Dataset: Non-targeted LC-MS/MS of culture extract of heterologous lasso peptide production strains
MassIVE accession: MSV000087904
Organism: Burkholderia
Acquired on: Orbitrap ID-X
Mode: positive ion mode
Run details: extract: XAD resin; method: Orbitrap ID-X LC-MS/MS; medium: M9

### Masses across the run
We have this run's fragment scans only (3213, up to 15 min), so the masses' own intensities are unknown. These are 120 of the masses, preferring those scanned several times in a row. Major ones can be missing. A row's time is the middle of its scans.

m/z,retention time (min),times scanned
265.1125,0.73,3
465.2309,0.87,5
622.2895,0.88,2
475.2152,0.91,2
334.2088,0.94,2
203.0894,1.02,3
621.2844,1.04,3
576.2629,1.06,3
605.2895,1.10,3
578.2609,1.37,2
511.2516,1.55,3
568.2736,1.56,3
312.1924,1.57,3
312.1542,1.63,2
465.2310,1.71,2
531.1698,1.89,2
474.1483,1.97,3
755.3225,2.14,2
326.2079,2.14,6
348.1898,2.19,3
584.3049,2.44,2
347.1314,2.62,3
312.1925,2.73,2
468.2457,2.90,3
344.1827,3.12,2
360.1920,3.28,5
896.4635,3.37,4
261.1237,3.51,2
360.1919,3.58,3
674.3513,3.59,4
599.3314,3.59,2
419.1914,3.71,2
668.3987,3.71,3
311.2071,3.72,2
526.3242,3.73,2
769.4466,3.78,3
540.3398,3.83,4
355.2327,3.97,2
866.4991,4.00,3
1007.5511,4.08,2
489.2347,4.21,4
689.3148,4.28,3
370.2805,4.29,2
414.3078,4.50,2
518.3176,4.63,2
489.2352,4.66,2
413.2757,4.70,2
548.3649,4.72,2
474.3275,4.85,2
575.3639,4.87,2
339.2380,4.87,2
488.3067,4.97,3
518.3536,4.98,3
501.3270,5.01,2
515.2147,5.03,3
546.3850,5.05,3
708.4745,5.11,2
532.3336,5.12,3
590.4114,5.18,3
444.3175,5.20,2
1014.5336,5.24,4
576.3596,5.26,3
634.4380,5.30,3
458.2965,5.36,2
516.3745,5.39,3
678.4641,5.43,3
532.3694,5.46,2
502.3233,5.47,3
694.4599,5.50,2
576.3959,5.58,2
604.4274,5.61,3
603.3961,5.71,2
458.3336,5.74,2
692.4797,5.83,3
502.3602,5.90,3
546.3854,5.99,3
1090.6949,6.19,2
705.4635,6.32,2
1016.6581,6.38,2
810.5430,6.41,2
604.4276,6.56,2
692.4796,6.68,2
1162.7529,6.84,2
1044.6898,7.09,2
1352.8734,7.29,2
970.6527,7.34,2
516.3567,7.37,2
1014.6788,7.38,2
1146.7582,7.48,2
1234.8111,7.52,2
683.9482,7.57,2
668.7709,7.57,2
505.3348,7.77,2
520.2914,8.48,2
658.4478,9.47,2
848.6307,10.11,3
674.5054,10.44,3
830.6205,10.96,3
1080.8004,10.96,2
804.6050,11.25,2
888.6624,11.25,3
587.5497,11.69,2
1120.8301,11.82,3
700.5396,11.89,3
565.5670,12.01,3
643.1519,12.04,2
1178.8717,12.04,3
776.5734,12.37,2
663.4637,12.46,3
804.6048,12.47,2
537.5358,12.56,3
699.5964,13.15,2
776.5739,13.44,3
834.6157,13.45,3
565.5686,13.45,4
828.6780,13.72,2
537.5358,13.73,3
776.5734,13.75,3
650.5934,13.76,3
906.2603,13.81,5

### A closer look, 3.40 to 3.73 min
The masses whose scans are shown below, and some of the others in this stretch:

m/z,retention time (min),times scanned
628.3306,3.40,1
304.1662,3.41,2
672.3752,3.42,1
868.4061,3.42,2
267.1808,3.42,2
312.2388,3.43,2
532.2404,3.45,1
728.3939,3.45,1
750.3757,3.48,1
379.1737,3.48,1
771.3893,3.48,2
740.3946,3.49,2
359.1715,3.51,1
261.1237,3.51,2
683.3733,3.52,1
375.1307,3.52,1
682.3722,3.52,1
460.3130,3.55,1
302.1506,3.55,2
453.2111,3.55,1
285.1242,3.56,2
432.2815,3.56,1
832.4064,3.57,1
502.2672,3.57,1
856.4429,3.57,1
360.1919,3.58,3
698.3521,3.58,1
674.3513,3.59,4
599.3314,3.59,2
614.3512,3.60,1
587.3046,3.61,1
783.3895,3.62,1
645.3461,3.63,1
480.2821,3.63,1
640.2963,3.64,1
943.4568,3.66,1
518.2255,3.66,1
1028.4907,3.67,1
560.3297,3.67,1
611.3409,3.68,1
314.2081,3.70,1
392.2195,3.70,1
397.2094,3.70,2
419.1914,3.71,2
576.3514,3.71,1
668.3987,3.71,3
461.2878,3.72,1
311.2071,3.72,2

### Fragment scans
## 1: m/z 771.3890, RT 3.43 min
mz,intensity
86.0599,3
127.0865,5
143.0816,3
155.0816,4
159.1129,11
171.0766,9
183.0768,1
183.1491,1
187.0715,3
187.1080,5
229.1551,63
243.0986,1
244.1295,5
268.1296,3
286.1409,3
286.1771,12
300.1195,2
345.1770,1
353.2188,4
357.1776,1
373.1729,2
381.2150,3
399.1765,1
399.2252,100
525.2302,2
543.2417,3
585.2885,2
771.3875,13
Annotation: Tentative composition C33H55N8O13+. Estimated probability 0.54.
Fragment ions:
- 127.0865: C6H11N2O+
- 159.1129: C7H15N2O2+
- 171.0766: C7H11N2O3+
- 187.1080: C8H15N2O3+
- 229.1551: C11H21N2O3+
- 244.1295: C10H18N3O4+
- 771.3875: precursor

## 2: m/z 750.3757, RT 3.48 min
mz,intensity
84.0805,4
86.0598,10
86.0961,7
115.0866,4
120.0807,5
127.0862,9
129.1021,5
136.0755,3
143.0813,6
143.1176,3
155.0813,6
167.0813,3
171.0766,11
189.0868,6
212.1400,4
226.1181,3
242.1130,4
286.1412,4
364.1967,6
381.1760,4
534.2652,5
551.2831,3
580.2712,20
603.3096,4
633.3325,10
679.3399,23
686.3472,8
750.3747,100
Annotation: Likely formula C31H53N9O11 ([M+Na]+, ion C31H53N9NaO11+). Another ion of the same compound would help confirm this. Estimated probability 0.72.
Fragment ions:
- 84.0805: C5H10N+
- 86.0598: C4H8NO+
- 86.0961: C5H12N+
- 115.0866: C5H11N2O+
- 120.0807: C8H10N+
- 127.0862: C6H11N2O+
- 129.1021: C6H13N2O+
- 136.0755: C8H10NO+
- 143.0813: C6H11N2O2+
- 143.1176: C7H15N2O+
- 155.0813: C7H11N2O2+
- 167.0813: C8H11N2O2+
- 171.0766: C7H11N2O3+
- 226.1181: C10H16N3O3+
- 633.3325: C27H46N8NaO8+
- 750.3747: precursor

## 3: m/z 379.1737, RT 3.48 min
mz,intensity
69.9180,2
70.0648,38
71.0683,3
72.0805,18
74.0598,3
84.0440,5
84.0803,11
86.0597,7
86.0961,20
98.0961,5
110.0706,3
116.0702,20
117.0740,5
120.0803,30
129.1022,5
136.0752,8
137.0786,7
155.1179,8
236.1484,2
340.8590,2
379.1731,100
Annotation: By mass alone: 155.1179 C8H15N2O+, 136.0752 C8H10NO+, 129.1022 C6H13N2O+, 120.0803 C8H10N+, 116.0702 C5H10NO2+, 98.0961 C6H12N+, 86.0961 C5H12N+, 86.0597 C4H8NO+, 84.0803 C5H10N+, 84.0440 C4H6NO+, 74.0598 C3H8NO+, 72.0805 C4H10N+, 70.0648 C4H8N+. No confident formula. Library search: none.

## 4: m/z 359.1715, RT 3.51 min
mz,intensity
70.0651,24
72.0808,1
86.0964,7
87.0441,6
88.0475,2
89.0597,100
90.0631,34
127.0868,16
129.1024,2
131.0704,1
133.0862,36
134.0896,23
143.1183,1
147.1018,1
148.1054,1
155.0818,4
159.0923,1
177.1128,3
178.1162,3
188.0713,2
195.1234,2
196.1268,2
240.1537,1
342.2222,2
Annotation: Tentatively NCC(=O)N1CCCC1C(=O)NC(Cc1c[nH]c2ccccc12)C(=O)O or a related isomer (C18H22N4O4, [M+H]+). A better scan would help confirm this. Estimated probability 0.68.
Fragment ions:
- 70.0651: C4H8N+
- 86.0964: C5H12N+
- 87.0441: C4H7O2+
- 127.0868: C6H11N2O+

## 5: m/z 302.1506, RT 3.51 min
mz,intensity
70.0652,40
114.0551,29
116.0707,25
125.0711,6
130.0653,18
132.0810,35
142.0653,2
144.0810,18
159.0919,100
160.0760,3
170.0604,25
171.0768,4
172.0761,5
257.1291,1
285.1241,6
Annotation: [M+H]+ of C16H19N3O3; probably trp-pro, NC(Cc1c[nH]c2ccccc12)C(=O)N1CCCC1C(=O)O or a near isomer. Estimated probability 0.83.
Fragment ions:
- 70.0652: C4H8N+
- 114.0551: C5H8NO2+
- 116.0707: C5H10NO2+
- 125.0711: C6H9N2O+
- 130.0653: C9H8N+
- 132.0810: C9H10N+
- 144.0810: C10H10N+
- 159.0919: C10H11N2+
- 170.0604: C11H8NO+
- 172.0761: C11H10NO+
- 285.1241: C16H17N2O3+

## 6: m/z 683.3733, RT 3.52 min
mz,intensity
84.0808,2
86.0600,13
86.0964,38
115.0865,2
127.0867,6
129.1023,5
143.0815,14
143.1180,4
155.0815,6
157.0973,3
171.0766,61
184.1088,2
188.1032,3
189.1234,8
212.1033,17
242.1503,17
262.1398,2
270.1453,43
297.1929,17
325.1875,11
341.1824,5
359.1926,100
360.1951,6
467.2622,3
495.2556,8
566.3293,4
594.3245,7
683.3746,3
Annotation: Tentative composition C30H51N8O10+. Another ion of the same compound would help confirm this. Estimated probability 0.59.
Fragment ions:
- 86.0600: C4H8NO+
- 86.0964: C5H12N+
- 127.0867: C6H11N2O+
- 129.1023: C6H13N2O+
- 143.0815: C6H11N2O2+
- 155.0815: C7H11N2O2+
- 171.0766: C7H11N2O3+
- 189.1234: C8H17N2O3+
- 212.1033: C9H14N3O3+
- 242.1503: C11H20N3O3+
- 297.1929: C14H25N4O3+
- 359.1926: C15H27N4O6+
- 495.2556: C22H35N6O7+
- 566.3293: C26H44N7O7+
- 594.3245: C27H44N7O8+
- 683.3746: precursor

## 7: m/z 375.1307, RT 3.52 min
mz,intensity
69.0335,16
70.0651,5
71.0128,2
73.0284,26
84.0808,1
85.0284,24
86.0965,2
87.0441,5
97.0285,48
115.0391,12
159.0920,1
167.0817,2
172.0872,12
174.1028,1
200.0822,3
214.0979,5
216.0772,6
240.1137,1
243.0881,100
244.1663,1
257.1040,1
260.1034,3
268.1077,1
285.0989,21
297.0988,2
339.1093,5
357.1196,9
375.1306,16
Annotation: Likely formula C17H18N4O6 ([M+H]+, ion C17H19N4O6+). Estimated probability 0.99. Likely class: Pteridines and derivatives.
Fragment ions:
- 69.0335: C4H5O+
- 70.0651: C4H8N+
- 73.0284: C3H5O2+
- 85.0284: C4H5O2+
- 87.0441: C4H7O2+
- 97.0285: C5H5O2+
- 115.0391: C5H7O3+
- 172.0872: C10H10N3+
- 214.0979: C12H12N3O+
- 216.0772: C11H10N3O2+
- 243.0881: C12H11N4O2+
- 285.0989: C14H13N4O3+
- 339.1093: C17H15N4O4+
- 357.1196: C17H17N4O5+
- 375.1306: precursor

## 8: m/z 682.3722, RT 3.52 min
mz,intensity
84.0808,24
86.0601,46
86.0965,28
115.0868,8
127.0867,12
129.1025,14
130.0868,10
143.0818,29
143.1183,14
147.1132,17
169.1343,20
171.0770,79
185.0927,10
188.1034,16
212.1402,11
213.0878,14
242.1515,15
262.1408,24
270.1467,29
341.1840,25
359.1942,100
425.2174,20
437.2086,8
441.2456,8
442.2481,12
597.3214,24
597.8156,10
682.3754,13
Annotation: By mass alone: 171.0770 C7H11N2O3+, 147.1132 C6H15N2O2+, 143.1183 C7H15N2O+, 143.0818 C6H11N2O2+, 129.1025 C6H13N2O+, 127.0867 C6H11N2O+, 115.0868 C5H11N2O+, 86.0965 C5H12N+, 86.0601 C4H8NO+, 84.0808 C5H10N+. No confident formula. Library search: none.

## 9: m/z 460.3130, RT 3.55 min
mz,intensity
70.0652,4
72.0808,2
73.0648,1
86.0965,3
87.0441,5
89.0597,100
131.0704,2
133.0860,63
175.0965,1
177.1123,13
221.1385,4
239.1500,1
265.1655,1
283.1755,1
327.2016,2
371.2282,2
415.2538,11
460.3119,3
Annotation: Likely formula C20H42O10 ([M+NH4]+, ion C20H46NO10+). Estimated probability 0.89.
Fragment ions:
- 87.0441: C4H7O2+
- 89.0597: C4H9O2+
- 415.2538: C18H39O10+
- 460.3119: precursor
Chance of each structure for C20H42O10 [M+NH4]+:
- PEG-10EO, CCOCCOCCOCCOCCOCCOCCOCCOCCOCCO: 40%
- not listed: 60%

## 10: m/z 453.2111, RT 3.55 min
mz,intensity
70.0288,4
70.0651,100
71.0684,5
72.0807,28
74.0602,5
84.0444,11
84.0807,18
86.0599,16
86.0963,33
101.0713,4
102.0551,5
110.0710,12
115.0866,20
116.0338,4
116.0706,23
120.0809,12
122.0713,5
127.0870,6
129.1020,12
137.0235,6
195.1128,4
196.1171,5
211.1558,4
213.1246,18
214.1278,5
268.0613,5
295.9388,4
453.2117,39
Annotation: By mass alone: 129.1020 C6H13N2O+, 127.0870 C6H11N2O+, 122.0713 C6H8N3+, 120.0809 C8H10N+, 116.0706 C5H10NO2+, 115.0866 C5H11N2O+, 110.0710 C5H8N3+, 86.0963 C5H12N+, 86.0599 C4H8NO+, 84.0807 C5H10N+, 84.0444 C4H6NO+, 72.0807 C4H10N+, 70.0651 C4H8N+. No confident formula. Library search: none.

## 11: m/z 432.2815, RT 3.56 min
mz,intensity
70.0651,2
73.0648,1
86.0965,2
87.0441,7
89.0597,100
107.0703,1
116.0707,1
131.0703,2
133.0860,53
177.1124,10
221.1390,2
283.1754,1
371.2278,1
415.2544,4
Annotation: [M+NH4]+ of C18H38O10, probably Nonaethylene glycol, OCCOCCOCCOCCOCCOCCOCCOCCOCCO. Estimated probability 0.88. Likely class: Organooxygen compounds.
Fragment ions:
- 87.0441: C4H7O2+
- 89.0597: C4H9O2+ from *CCOCCO
Chance of each structure for C18H38O10 [M+NH4]+:
- Nonaethylene glycol, OCCOCCOCCOCCOCCOCCOCCOCCOCCO: 88%
- not listed: 12%

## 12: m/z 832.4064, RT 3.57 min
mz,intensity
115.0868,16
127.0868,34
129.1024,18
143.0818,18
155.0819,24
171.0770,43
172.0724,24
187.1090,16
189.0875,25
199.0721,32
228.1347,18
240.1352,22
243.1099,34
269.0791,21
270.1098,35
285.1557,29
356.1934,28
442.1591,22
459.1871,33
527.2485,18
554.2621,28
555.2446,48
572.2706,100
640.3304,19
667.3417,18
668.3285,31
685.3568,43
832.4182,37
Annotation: By mass alone: 171.0770 C7H11N2O3+, 155.0819 C7H11N2O2+, 143.0818 C6H11N2O2+, 129.1024 C6H13N2O+, 127.0868 C6H11N2O+, 115.0868 C5H11N2O+. No confident formula. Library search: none.

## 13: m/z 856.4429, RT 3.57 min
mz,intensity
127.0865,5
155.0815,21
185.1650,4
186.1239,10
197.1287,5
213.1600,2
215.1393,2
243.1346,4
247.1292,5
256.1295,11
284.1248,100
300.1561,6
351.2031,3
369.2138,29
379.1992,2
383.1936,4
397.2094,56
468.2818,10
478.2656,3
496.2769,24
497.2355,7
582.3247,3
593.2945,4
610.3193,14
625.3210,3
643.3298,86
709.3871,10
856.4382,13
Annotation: Likely formula C37H61N9O14 ([M+H]+, ion C37H62N9O14+). Estimated probability 0.82. Likely class: Carboxylic acids and derivatives.
Fragment ions:
- 127.0865: C6H11N2O+
- 155.0815: C7H11N2O2+
- 186.1239: C8H16N3O2+
- 197.1287: C10H17N2O2+
- 247.1292: C10H19N2O5+
- 256.1295: C11H18N3O4+
- 643.3298: C28H47N6O11+
- 856.4382: precursor
Chance of each structure for C37H61N9O14 [M+H]+:
- CCC(C)C(NC(=O)C(CCC(=O)O)NC(=O)CNC(=O)C1CCCN1C(=O)C(NC(=O)C(N)CC(N)=O)C(C)C)C(=O)NC(C(=O)NC(CCC(=O)O)C(=O)O)C(C)C (in silico): 7%
- CC(C)CC(NC(=O)C(CCC(=O)O)NC(=O)CNC(=O)C1CCCN1C(=O)C(NC(=O)C(N)CC(N)=O)C(C)C)C(=O)NC(C(=O)NC(CCC(=O)O)C(=O)O)C(C)C (in silico): 4%
- not listed: 89%

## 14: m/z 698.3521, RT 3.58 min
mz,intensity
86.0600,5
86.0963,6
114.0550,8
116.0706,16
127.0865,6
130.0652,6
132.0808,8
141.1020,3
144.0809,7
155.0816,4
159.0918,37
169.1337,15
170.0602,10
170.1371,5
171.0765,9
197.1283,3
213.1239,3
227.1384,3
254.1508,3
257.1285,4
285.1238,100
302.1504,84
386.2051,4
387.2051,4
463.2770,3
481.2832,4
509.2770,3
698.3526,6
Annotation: By mass alone: 171.0765 C7H11N2O3+, 169.1337 C9H17N2O+, 159.0918 C10H11N2+, 144.0809 C10H10N+, 132.0808 C9H10N+, 130.0652 C9H8N+, 127.0865 C6H11N2O+, 116.0706 C5H10NO2+, 114.0550 C5H8NO2+, 86.0963 C5H12N+, 86.0600 C4H8NO+. No confident formula. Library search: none.

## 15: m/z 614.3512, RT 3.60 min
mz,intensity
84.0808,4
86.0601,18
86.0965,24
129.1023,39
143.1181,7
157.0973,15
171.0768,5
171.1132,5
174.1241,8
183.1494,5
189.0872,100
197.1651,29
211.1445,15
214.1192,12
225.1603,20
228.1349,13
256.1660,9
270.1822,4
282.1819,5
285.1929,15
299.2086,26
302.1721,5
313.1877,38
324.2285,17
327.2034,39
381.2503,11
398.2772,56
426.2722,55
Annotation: Likely formula C27H47N7O9 ([M+H]+, ion C27H48N7O9+). Estimated probability 0.90.
Fragment ions:
- 86.0601: C4H8NO+
- 86.0965: C5H12N+
- 129.1023: C6H13N2O+
- 143.1181: C7H15N2O+
- 157.0973: C7H13N2O2+
- 171.0768: C7H11N2O3+
- 171.1132: C8H15N2O2+
- 174.1241: C7H16N3O2+
- 183.1494: C10H19N2O+
- 189.0872: C7H13N2O4+
- 197.1651: C11H21N2O+
- 211.1445: C11H19N2O2+
- 214.1192: C9H16N3O3+
- 225.1603: C12H21N2O2+
- 228.1349: C10H18N3O3+
- 256.1660: C12H22N3O3+
- 282.1819: C14H24N3O3+
- 285.1929: C13H25N4O3+
- 299.2086: C14H27N4O3+
- 313.1877: C14H25N4O4+
- 324.2285: C17H30N3O3+
- 327.2034: C15H27N4O4+
- 381.2503: C19H33N4O4+
- 398.2772: C19H36N5O4+
- 426.2722: C20H36N5O5+

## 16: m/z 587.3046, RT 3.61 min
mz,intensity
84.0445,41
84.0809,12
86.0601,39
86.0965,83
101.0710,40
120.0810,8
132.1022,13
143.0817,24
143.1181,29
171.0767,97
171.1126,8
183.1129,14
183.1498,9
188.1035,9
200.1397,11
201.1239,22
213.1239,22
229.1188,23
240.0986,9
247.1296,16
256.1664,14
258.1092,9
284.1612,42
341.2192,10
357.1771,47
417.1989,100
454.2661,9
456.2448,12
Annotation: Likely formula C25H42N6O10 ([M+H]+, ion C25H43N6O10+). Estimated probability 0.87.
Fragment ions:
- 84.0445: C4H6NO+
- 84.0809: C5H10N+
- 86.0601: C4H8NO+
- 86.0965: C5H12N+
- 101.0710: C4H9N2O+
- 120.0810: C8H10N+
- 132.1022: C6H14NO2+
- 143.0817: C6H11N2O2+
- 143.1181: C7H15N2O+
- 171.0767: C7H11N2O3+
- 171.1126: C8H15N2O2+
- 183.1129: C9H15N2O2+
- 183.1498: C10H19N2O+
- 188.1035: C7H14N3O3+
- 200.1397: C9H18N3O2+
- 201.1239: C9H17N2O3+
- 213.1239: C10H17N2O3+
- 240.0986: C10H14N3O4+
- 256.1664: C12H22N3O3+
- 258.1092: C10H16N3O5+
- 284.1612: C13H22N3O4+
- 341.2192: C16H29N4O4+
- 357.1771: C15H25N4O6+
- 417.1989: C17H29N4O8+
- 456.2448: C20H34N5O7+
Chance of each structure for C25H42N6O10 [M+H]+:
- CCC(C)C(NC(=O)CNC(=O)C1CC(O)CN1C(=O)C(NC(=O)CN)C(C)CC)C(=O)NC(CC(=O)O)C(=O)O (in silico): 10%
- not listed: 90%

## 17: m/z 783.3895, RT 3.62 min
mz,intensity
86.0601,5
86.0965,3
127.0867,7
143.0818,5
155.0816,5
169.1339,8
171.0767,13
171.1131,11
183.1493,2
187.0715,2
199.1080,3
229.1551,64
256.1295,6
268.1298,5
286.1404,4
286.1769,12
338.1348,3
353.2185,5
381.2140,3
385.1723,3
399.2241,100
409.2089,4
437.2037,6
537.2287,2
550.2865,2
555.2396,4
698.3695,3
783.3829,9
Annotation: By mass alone: 171.1131 C8H15N2O2+, 171.0767 C7H11N2O3+, 169.1339 C9H17N2O+, 127.0867 C6H11N2O+. No confident formula. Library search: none.

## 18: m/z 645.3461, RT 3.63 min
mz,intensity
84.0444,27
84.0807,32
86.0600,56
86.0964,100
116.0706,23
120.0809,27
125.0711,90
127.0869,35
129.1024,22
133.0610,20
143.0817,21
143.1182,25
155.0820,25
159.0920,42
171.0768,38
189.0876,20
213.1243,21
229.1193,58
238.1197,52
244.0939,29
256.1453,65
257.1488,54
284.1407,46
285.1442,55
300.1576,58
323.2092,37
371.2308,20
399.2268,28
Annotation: By mass alone: 171.0768 C7H11N2O3+, 159.0920 C10H11N2+, 155.0820 C7H11N2O2+, 143.1182 C7H15N2O+, 143.0817 C6H11N2O2+, 129.1024 C6H13N2O+, 127.0869 C6H11N2O+, 125.0711 C6H9N2O+, 120.0809 C8H10N+, 116.0706 C5H10NO2+, 86.0964 C5H12N+, 86.0600 C4H8NO+, 84.0807 C5H10N+, 84.0444 C4H6NO+. No confident formula. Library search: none.

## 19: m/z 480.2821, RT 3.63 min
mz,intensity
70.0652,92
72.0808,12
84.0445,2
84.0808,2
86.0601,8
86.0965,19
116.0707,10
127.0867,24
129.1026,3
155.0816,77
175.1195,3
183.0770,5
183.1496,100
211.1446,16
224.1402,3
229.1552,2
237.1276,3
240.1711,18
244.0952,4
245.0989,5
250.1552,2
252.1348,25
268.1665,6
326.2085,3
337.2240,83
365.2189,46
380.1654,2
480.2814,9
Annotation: Tentatively CCC(C)C(NC(=O)C1CCCN1C(=O)CNC(=O)C1CCCN1)C(=O)N1CCCC1C(=O)O or a related isomer (C23H37N5O6, [M+H]+). Estimated probability 0.57.
Fragment ions:
- 70.0652: C4H8N+
- 72.0808: C4H10N+
- 86.0601: C4H8NO+
- 86.0965: C5H12N+
- 116.0707: C5H10NO2+
- 127.0867: C6H11N2O+
- 155.0816: C7H11N2O2+
- 183.0770: C8H11N2O3+
- 183.1496: C10H19N2O+
- 211.1446: C11H19N2O2+
- 240.1711: C12H22N3O2+
- 252.1348: C12H18N3O3+
- 268.1665: C13H22N3O3+
- 337.2240: C17H29N4O3+
- 365.2189: C18H29N4O4+
- 480.2814: precursor

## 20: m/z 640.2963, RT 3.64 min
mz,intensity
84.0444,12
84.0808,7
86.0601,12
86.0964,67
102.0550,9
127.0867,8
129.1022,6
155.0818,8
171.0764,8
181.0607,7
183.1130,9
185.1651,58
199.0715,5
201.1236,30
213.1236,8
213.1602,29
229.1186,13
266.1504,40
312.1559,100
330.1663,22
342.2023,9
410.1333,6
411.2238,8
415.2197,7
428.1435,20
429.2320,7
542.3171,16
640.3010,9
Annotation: Likely formula C25H46N5O12P ([M+H]+, ion C25H47N5O12P+). Estimated probability 0.70.
Fragment ions:
- 84.0444: C4H6NO+
- 84.0808: C5H10N+
- 86.0601: C4H8NO+
- 86.0964: C5H12N+
- 102.0550: C4H8NO2+
- 127.0867: C6H11N2O+
- 129.1022: C6H13N2O+
- 155.0818: C7H11N2O2+
- 171.0764: C7H11N2O3+
- 181.0607: C8H9N2O3+
- 183.1130: C9H15N2O2+
- 185.1651: C10H21N2O+
- 199.0715: C8H11N2O4+
- 201.1236: C9H17N2O3+
- 213.1236: C10H17N2O3+
- 213.1602: C11H21N2O2+
- 229.1186: C10H17N2O4+
- 266.1504: C13H20N3O3+
- 312.1559: C14H22N3O5+
- 330.1663: C14H24N3O6+
- 342.2023: C16H28N3O5+
- 410.1333: C14H25N3O9P+
- 428.1435: C14H27N3O10P+
- 542.3171: C25H44N5O8+
- 640.3010: precursor

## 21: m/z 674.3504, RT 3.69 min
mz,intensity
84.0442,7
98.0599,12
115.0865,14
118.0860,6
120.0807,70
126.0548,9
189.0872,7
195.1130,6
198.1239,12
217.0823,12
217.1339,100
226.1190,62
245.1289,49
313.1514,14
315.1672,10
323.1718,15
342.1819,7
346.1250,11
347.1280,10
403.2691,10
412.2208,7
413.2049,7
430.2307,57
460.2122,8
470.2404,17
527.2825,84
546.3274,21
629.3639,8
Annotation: [M+H]+ of C32H47N7O9; probably CC(C)C(NC(=O)C(CO)NC(=O)C(CCC(N)=O)NC(=O)C1CCCN1C(=O)C1CCCN1C(=O)C(N)Cc1ccccc1)C(=O)O or a near isomer. Estimated probability 0.74.
Fragment ions:
- 84.0442: C4H6NO+
- 98.0599: C5H8NO+
- 115.0865: C5H11N2O+
- 118.0860: C5H12NO2+
- 120.0807: C8H10N+
- 126.0548: C6H8NO2+
- 189.0872: C7H13N2O4+
- 195.1130: C10H15N2O2+
- 198.1239: C9H16N3O2+
- 217.1339: C13H17N2O+
- 226.1190: C10H16N3O3+
- 245.1289: C14H17N2O2+
- 313.1514: C13H21N4O5+
- 315.1672: C13H23N4O5+
- 323.1718: C15H23N4O4+
- 342.1819: C19H24N3O3+
- 347.1280: C22H19O4+
- 430.2307: C18H32N5O7+
- 470.2404: C24H32N5O5+
- 527.2825: C23H39N6O8+
- 546.3274: C28H44N5O6+

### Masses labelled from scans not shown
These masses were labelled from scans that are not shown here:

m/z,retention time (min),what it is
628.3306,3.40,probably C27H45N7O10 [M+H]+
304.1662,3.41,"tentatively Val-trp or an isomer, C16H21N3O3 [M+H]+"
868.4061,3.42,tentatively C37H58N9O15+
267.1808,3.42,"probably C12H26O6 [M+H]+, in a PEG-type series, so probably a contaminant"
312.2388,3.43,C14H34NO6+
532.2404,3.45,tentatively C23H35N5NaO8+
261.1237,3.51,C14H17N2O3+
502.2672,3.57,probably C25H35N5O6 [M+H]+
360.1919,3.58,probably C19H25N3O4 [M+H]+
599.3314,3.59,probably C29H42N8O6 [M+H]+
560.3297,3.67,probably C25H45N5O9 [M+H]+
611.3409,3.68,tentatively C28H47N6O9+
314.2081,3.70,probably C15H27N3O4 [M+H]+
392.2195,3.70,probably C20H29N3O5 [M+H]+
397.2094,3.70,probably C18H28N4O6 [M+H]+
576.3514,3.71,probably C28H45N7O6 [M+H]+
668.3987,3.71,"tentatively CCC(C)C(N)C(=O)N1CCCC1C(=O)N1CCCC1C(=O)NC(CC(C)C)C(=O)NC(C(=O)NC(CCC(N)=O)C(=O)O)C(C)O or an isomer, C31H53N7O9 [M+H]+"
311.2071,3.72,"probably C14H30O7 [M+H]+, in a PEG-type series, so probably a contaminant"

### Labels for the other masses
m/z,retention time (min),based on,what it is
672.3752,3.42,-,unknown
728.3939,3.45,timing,probably [M+H]+ of the molecule that gives 750.3757 (C31H53N9O11)
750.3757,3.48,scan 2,probably C31H53N9O11 [M+Na]+
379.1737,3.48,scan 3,unknown
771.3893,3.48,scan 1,tentatively C33H55N8O13+
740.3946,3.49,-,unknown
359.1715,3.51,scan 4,"tentatively NCC(=O)N1CCCC1C(=O)NC(Cc1c[nH]c2ccccc12)C(=O)O or an isomer, C18H22N4O4 [M+H]+"
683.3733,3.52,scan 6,tentatively C30H51N8O10+
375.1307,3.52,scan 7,probably C17H18N4O6 [M+H]+
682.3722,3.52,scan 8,unknown
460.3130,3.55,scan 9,probably C20H42O10 [M+NH4]+
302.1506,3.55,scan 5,"likely trp-pro or an isomer, C16H19N3O3 [M+H]+"
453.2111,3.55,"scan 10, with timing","probably [M+K]+ of the molecule that gives 432.2815 (likely Nonaethylene glycol), usually a lab contaminant"
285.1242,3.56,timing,probably [M+H-NH3]+ of the molecule that gives 302.1506 (likely trp-pro or an isomer)
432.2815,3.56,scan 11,"likely Nonaethylene glycol, C18H38O10 [M+NH4]+, usually a lab contaminant"
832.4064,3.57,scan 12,unknown
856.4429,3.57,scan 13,probably C37H61N9O14 [M+H]+
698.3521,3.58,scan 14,unknown
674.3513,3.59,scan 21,"likely CC(C)C(NC(=O)C(CO)NC(=O)C(CCC(N)=O)NC(=O)C1CCCN1C(=O)C1CCCN1C(=O)C(N)Cc1ccccc1)C(=O)O or an isomer, C32H47N7O9 [M+H]+"
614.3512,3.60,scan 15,probably C27H47N7O9 [M+H]+
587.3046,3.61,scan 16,probably C25H42N6O10 [M+H]+
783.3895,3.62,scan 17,unknown
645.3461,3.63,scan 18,unknown
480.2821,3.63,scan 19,"tentatively CCC(C)C(NC(=O)C1CCCN1C(=O)CNC(=O)C1CCCN1)C(=O)N1CCCC1C(=O)O or an isomer, C23H37N5O6 [M+H]+"
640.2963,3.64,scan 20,probably C25H46N5O12P [M+H]+
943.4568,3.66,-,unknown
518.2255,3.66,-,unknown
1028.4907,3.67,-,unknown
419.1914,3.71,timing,probably [M+Na]+ of the molecule that gives 397.2094 (C18H28N4O6)
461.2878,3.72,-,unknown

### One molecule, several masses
- At 3.48 min, 2 masses probably come from one molecule, C31H53N9O11: 750.3757 [M+Na]+ and 728.3939 [M+H]+.
- At 3.55 min, 2 masses probably come from one molecule, likely trp-pro or an isomer (C16H19N3O3): 302.1506 [M+H]+ and 285.1242 [M+H-NH3]+.
- At 3.56 min, 2 masses probably come from one molecule, likely Nonaethylene glycol (C18H38O10), usually a lab contaminant: 432.2815 [M+NH4]+ and 453.2111 [M+K]+.
- At 3.70 min, 2 masses probably come from one molecule, C18H28N4O6: 397.2094 [M+H]+ and 419.1914 [M+Na]+.